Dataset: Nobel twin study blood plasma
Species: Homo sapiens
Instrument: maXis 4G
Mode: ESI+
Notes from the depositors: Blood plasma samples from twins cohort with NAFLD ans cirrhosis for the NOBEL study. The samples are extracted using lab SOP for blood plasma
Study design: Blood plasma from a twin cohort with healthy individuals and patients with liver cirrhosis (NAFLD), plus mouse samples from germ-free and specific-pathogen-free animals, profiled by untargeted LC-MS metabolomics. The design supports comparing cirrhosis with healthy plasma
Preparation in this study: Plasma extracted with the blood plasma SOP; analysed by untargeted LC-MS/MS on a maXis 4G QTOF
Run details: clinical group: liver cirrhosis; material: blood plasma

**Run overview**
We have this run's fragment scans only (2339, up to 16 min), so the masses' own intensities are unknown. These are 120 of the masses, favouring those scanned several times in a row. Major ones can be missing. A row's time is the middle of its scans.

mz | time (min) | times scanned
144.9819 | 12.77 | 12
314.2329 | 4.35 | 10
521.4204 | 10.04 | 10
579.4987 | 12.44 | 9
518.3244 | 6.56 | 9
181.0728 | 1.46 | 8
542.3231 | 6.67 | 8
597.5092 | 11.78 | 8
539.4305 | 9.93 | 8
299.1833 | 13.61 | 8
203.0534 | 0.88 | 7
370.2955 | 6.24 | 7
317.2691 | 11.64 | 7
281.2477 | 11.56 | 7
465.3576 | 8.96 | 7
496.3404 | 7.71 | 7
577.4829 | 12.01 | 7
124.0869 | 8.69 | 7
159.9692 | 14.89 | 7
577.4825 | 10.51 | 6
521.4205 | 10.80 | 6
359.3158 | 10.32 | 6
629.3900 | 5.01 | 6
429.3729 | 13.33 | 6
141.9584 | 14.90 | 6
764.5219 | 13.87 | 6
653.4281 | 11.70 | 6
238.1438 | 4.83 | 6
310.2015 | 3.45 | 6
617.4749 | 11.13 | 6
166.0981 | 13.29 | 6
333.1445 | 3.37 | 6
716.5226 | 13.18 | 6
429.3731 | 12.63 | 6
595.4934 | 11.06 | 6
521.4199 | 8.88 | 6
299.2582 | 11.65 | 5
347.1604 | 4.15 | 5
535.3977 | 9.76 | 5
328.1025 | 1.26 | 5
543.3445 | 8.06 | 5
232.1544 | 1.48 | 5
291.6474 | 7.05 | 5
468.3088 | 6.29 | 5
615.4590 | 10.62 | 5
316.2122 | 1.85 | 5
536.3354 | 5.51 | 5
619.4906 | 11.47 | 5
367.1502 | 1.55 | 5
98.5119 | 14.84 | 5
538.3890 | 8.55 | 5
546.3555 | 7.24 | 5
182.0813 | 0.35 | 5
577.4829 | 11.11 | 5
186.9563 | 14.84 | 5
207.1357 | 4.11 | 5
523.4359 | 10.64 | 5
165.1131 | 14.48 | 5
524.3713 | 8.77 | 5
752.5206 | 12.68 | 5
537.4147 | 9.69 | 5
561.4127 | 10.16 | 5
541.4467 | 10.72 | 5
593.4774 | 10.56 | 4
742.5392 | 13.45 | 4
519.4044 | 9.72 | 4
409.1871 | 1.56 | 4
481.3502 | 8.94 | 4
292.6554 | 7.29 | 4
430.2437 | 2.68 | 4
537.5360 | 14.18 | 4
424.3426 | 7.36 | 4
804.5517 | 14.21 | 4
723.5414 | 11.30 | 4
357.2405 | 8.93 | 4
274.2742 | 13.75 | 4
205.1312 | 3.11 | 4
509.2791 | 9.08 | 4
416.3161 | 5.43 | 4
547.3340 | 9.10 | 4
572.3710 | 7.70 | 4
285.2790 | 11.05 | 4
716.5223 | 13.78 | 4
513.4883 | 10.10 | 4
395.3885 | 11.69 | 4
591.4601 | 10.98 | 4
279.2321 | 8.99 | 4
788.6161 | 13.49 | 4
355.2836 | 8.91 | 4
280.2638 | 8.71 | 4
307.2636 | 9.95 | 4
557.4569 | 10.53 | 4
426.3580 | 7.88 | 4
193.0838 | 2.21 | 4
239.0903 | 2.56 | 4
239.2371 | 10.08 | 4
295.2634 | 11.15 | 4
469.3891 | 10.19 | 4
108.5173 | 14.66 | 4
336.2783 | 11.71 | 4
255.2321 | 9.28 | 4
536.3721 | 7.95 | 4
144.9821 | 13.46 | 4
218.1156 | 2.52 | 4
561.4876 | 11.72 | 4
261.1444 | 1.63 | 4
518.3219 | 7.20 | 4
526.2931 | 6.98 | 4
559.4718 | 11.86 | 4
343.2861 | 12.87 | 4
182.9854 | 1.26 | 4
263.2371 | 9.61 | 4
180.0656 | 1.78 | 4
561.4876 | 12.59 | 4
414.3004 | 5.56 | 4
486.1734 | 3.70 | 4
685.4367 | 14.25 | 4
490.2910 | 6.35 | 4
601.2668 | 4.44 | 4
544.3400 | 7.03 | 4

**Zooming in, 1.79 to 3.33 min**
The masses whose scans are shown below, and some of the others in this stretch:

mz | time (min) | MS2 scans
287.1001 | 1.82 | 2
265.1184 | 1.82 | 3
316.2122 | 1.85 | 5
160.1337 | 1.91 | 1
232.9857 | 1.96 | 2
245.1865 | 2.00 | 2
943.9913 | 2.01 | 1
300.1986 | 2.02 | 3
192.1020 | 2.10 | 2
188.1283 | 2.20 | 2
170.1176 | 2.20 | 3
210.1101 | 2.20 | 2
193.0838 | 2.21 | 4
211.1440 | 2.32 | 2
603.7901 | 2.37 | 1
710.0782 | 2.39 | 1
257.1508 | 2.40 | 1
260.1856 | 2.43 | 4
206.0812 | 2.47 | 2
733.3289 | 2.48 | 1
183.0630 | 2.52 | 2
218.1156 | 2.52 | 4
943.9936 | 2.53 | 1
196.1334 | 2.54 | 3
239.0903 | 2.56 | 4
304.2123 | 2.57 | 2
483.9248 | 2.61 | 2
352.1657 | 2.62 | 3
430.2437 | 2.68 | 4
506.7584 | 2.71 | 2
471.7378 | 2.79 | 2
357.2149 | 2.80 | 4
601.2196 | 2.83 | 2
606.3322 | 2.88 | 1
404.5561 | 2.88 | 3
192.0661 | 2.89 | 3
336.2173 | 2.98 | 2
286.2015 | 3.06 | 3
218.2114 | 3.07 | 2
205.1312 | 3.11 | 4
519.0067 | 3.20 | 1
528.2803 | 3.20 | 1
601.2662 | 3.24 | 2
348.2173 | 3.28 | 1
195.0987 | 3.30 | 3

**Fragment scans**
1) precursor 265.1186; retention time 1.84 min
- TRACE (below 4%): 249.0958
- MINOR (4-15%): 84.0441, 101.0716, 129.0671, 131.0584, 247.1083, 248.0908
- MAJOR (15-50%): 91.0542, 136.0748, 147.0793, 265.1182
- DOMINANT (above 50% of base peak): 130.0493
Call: Putatively Phenylacetylglutamine (C13H16N2O4, [M+H]+): c1(CC(O)=NC(CCC(=N)O)C(=O)O)ccccc1.
Annotated peaks:
- m/z 84.0441 C4H6NO+
- m/z 91.0542 C7H7+ benzyl/tropylium
- m/z 101.0716 C4H9N2O+
- m/z 130.0493 C5H8NO3+ (piece *C(CCC(=N)O)C(=O)O)
- m/z 136.0748 C8H10NO+ (piece *N=C(O)Cc1ccccc1)
- m/z 247.1083 C13H15N2O3+ (loss of H2O)
- m/z 248.0908 C13H14NO4+ (loss of NH3)
- m/z 265.1182 C13H17N2O4+ precursor

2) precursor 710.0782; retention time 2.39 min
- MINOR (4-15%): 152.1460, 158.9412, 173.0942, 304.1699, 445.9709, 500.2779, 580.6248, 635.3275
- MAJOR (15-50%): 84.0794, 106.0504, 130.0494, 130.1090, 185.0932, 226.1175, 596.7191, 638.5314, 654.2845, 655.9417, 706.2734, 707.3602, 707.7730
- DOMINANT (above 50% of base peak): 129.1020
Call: Fragments with one fitting formula: 130.0494 C5H8NO3+, 129.1020 C6H13N2O+, 106.0504 C3H8NO3+.

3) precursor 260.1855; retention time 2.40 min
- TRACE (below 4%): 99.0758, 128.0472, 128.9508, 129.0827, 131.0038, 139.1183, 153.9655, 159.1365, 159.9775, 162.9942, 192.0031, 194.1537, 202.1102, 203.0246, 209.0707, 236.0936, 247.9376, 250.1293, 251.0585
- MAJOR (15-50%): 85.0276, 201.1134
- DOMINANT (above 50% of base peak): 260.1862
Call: Ion formula C13H26NO4+; adduct and structure open.
Annotated peaks:
- m/z 85.0276 C4H5O2+
- m/z 194.1537 C12H20NO+
- m/z 260.1862 C13H26NO4+ precursor

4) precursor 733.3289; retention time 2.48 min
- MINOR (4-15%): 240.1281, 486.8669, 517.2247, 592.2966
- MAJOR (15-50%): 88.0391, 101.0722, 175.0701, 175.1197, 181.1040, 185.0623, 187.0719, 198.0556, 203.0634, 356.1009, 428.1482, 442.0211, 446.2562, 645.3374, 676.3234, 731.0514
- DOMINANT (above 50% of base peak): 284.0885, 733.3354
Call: Fragments with one fitting formula: 88.0391 C3H6NO2+.

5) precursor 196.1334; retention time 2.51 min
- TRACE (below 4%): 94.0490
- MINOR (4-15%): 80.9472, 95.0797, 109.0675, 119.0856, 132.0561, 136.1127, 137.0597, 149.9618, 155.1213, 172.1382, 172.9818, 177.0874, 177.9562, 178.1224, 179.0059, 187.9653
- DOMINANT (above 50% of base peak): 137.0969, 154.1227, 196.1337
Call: Ion formula C11H18NO2+; adduct and structure open.
Annotated peaks:
- m/z 119.0856 C9H11+ (loss of C2H7NO2)
- m/z 136.1127 C9H14N+ (loss of C2H4O2)
- m/z 137.0597 C8H9O2+ (loss of C3H9N)
- m/z 137.0969 C9H13O+ (loss of C2H5NO)
- m/z 154.1227 C9H16NO+ (loss of C2H2O)
- m/z 178.1224 C11H16NO+ (loss of H2O)
- m/z 196.1337 C11H18NO2+ precursor

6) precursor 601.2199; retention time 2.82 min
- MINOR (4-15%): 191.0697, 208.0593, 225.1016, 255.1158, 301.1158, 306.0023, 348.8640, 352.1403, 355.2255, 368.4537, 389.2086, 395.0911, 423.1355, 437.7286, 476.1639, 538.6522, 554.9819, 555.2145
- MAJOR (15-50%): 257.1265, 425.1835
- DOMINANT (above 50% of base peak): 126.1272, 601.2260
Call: Fragments with one fitting formula: 126.1272 C8H16N+. Tentative formulas, best first: C34H37N2O4S2+ 0.12.

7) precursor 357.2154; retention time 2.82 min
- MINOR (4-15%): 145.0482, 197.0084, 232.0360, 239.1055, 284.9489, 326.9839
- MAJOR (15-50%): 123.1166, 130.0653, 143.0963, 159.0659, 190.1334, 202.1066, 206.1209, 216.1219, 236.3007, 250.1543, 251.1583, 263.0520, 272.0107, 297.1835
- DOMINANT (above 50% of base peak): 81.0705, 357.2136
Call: Fragments with one fitting formula: 130.0653 C9H8N+, 123.1166 C9H15+, 81.0705 C6H9+.

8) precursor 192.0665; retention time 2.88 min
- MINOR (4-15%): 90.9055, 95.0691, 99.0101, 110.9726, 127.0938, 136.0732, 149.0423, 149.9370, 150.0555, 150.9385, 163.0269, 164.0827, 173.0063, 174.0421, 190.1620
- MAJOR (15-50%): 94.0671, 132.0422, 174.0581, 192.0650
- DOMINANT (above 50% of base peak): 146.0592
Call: Likely formula C10H9NO3 ([M+H]+, ion C10H10NO3+). This scan alone may not settle the call.
Annotated peaks:
- m/z 146.0592 C9H8NO+ (loss of CH2O2)
- m/z 150.0555 C8H8NO2+ (loss of C2H2O)
- m/z 192.0650 C10H10NO3+ precursor

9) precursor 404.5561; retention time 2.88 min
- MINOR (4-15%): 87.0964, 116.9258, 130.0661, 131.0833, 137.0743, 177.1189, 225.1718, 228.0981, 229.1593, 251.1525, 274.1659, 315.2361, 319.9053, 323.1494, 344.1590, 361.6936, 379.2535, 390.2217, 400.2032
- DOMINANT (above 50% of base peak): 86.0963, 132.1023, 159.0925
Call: Fragments with one fitting formula: 132.1023 C6H14NO2+, 86.0963 C5H12N+.

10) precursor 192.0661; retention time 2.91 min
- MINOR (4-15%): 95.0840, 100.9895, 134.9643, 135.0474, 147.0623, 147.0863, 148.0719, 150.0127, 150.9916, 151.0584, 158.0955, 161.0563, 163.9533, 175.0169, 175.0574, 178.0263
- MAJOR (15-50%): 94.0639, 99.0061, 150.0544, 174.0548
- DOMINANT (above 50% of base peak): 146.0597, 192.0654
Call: Ion formula C10H10NO3+; adduct and structure open. This scan alone may not settle the call.
Annotated peaks:
- m/z 146.0597 C9H8NO+ (loss of CH2O2)
- m/z 150.0544 C8H8NO2+ (loss of C2H2O)
- m/z 174.0548 C10H8NO2+ (loss of H2O)
- m/z 192.0654 C10H10NO3+ precursor

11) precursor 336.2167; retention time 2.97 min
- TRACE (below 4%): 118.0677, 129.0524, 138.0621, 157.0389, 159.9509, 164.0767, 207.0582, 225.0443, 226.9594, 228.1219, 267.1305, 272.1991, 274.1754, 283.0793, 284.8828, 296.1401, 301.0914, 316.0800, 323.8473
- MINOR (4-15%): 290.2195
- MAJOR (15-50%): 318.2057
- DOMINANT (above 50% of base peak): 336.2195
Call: Mass differences fit H2O to 318.2057.

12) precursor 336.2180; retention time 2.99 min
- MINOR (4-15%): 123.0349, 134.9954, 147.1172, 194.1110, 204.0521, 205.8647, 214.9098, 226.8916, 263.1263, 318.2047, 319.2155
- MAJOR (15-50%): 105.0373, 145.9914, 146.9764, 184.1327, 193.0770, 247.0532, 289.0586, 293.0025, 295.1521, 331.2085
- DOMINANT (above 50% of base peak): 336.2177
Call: Tentative composition C19H30NO4+. This scan alone may not settle the call. Some main peaks are unassigned, so the spectrum may be mixed.

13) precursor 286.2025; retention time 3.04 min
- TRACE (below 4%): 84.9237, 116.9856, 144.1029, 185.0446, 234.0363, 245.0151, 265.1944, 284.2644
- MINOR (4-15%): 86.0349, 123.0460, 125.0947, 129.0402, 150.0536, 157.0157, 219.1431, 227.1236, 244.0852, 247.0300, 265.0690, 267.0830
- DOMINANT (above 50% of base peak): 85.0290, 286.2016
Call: Tentative composition C15H28NO4+. Class: Fatty Acyls.
Annotated peaks:
- m/z 85.0290 C4H5O2+
- m/z 286.2016 C15H28NO4+ precursor

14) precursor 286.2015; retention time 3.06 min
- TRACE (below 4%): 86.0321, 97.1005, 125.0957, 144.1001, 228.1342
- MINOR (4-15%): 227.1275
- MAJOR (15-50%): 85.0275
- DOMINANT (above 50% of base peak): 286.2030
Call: Lipid CAR 8:1 (C15H27NO4, [M+H]+), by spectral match. The chain is known only by its carbons and double bonds.
Annotated peaks:
- m/z 85.0275 C4H5O2+
- m/z 97.1005 C7H13+
- m/z 125.0957 C8H13O+
- m/z 227.1275 C12H19O4+ (loss of C3H9N)
- m/z 286.2030 C15H28NO4+ precursor

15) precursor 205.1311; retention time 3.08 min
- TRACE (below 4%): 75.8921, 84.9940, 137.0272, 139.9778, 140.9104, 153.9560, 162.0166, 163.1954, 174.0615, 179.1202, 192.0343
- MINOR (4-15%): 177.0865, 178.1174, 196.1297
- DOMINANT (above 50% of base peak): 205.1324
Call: Ion formula C10H18N2NaO+; adduct and structure open. This scan alone may not settle the call.

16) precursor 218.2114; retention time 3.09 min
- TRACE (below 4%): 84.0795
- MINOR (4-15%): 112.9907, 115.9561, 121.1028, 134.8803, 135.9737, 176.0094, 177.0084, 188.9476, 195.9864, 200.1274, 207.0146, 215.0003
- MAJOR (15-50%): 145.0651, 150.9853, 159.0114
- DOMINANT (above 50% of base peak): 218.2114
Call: Tentative composition C12H28NO2+. This scan alone may not settle the call.

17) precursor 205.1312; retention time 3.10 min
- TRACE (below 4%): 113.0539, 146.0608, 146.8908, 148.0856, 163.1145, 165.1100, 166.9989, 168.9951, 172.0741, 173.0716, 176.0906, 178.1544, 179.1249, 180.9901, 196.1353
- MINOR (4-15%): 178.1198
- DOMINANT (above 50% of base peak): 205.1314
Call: Ion formula C10H18N2NaO+; adduct and structure open. This scan alone may not settle the call.
Annotated peaks:
- m/z 178.1198 C9H17NNaO+ (loss of HCN)
- m/z 205.1314 C10H18N2NaO+ precursor

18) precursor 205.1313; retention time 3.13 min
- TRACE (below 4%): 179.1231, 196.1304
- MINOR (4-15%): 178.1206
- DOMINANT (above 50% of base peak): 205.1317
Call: Ion formula C10H18N2NaO+; adduct and structure open.
Annotated peaks:
- m/z 178.1206 C9H17NNaO+ (loss of HCN)
- m/z 205.1317 C10H18N2NaO+ precursor

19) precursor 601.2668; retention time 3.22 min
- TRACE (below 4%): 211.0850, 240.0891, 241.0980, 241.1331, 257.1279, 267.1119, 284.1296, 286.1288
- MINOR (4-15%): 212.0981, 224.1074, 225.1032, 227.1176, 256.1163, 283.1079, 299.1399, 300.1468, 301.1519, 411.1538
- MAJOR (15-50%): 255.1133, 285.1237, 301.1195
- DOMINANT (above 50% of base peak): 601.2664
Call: Likely formula C33H36N4O7 ([M+H]+, ion C33H37N4O7+). Class: Tetrapyrroles and derivatives.
Annotated peaks:
- m/z 224.1074 C15H14NO+
- m/z 227.1176 C14H15N2O+
- m/z 241.0980 C14H13N2O2+
- m/z 241.1331 C15H17N2O+
- m/z 255.1133 C15H15N2O2+
- m/z 257.1279 C15H17N2O2+
- m/z 267.1119 C16H15N2O2+
- m/z 283.1079 C16H15N2O3+
- m/z 285.1237 C16H17N2O3+
- m/z 299.1399 C17H19N2O3+
- m/z 300.1468 C17H20N2O3+•
- m/z 301.1195 C19H15N3O+•
- m/z 301.1519 C14H23NO6+•
- m/z 411.1538 C22H23N2O6+
- m/z 601.2664 C33H37N4O7+ precursor

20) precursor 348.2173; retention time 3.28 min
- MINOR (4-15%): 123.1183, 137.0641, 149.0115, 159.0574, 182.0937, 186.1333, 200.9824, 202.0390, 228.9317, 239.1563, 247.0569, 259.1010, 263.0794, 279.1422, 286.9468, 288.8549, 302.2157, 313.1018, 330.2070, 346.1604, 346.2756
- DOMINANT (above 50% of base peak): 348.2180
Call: Ion formula C20H30NO4+; adduct and structure open.

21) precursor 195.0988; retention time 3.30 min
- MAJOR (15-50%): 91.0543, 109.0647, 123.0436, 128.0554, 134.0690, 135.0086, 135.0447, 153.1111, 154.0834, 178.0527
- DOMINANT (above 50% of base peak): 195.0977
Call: Tentative composition C9H16NaO3+. This scan alone may not settle the call.

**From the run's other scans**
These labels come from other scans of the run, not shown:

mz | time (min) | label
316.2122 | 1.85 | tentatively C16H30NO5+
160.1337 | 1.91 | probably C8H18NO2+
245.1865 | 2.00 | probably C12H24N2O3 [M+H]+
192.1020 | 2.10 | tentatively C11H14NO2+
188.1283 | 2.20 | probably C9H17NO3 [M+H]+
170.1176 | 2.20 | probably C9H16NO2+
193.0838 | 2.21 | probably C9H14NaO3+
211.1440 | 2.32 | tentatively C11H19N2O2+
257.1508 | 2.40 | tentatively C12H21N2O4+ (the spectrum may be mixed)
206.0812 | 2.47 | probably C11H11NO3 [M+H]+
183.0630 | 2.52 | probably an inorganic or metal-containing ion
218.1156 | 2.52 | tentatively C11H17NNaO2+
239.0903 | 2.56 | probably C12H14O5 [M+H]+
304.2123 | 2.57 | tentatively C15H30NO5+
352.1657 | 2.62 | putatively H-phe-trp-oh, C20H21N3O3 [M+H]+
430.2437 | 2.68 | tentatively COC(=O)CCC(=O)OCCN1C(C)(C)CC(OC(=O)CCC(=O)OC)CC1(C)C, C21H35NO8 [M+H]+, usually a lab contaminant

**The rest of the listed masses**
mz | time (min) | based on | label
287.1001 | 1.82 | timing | probably [M+Na]+ of the molecule that gives 265.1184 (putatively Phenylacetylglutamine)
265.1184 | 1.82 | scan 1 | putatively Phenylacetylglutamine, C13H16N2O4 [M+H]+
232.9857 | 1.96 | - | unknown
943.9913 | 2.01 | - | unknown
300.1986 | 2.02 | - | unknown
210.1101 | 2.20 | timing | probably [M+Na]+ of the molecule that gives 188.1283 (C9H17NO3)
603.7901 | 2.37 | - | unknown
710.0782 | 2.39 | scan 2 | unknown
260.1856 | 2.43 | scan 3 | C13H26NO4+
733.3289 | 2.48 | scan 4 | unknown
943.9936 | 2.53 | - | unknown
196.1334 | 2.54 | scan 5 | C11H18NO2+
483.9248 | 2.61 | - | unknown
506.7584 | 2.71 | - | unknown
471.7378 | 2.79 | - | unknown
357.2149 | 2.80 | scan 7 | unknown
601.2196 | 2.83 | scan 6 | unknown
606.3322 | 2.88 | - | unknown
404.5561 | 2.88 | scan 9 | unknown
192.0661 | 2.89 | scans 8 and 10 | probably C10H9NO3 [M+H]+
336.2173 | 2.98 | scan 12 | tentatively C19H30NO4+ (the spectrum may be mixed)
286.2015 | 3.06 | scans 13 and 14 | putatively CAR 8:1, C15H27NO4 [M+H]+
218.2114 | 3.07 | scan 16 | tentatively C12H28NO2+
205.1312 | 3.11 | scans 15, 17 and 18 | probably C10H18N2NaO+
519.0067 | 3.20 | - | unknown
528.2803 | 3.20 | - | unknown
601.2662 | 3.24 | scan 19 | probably C33H36N4O7 [M+H]+
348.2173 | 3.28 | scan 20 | probably C20H30NO4+
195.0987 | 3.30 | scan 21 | tentatively C9H16NaO3+

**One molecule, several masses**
- At 1.82 min, 2 masses probably come from one molecule, putatively Phenylacetylglutamine (C13H16N2O4): 265.1184 [M+H]+ and 287.1001 [M+Na]+.
- At 2.20 min, 2 masses probably come from one molecule, C9H17NO3: 188.1283 [M+H]+ and 210.1101 [M+Na]+.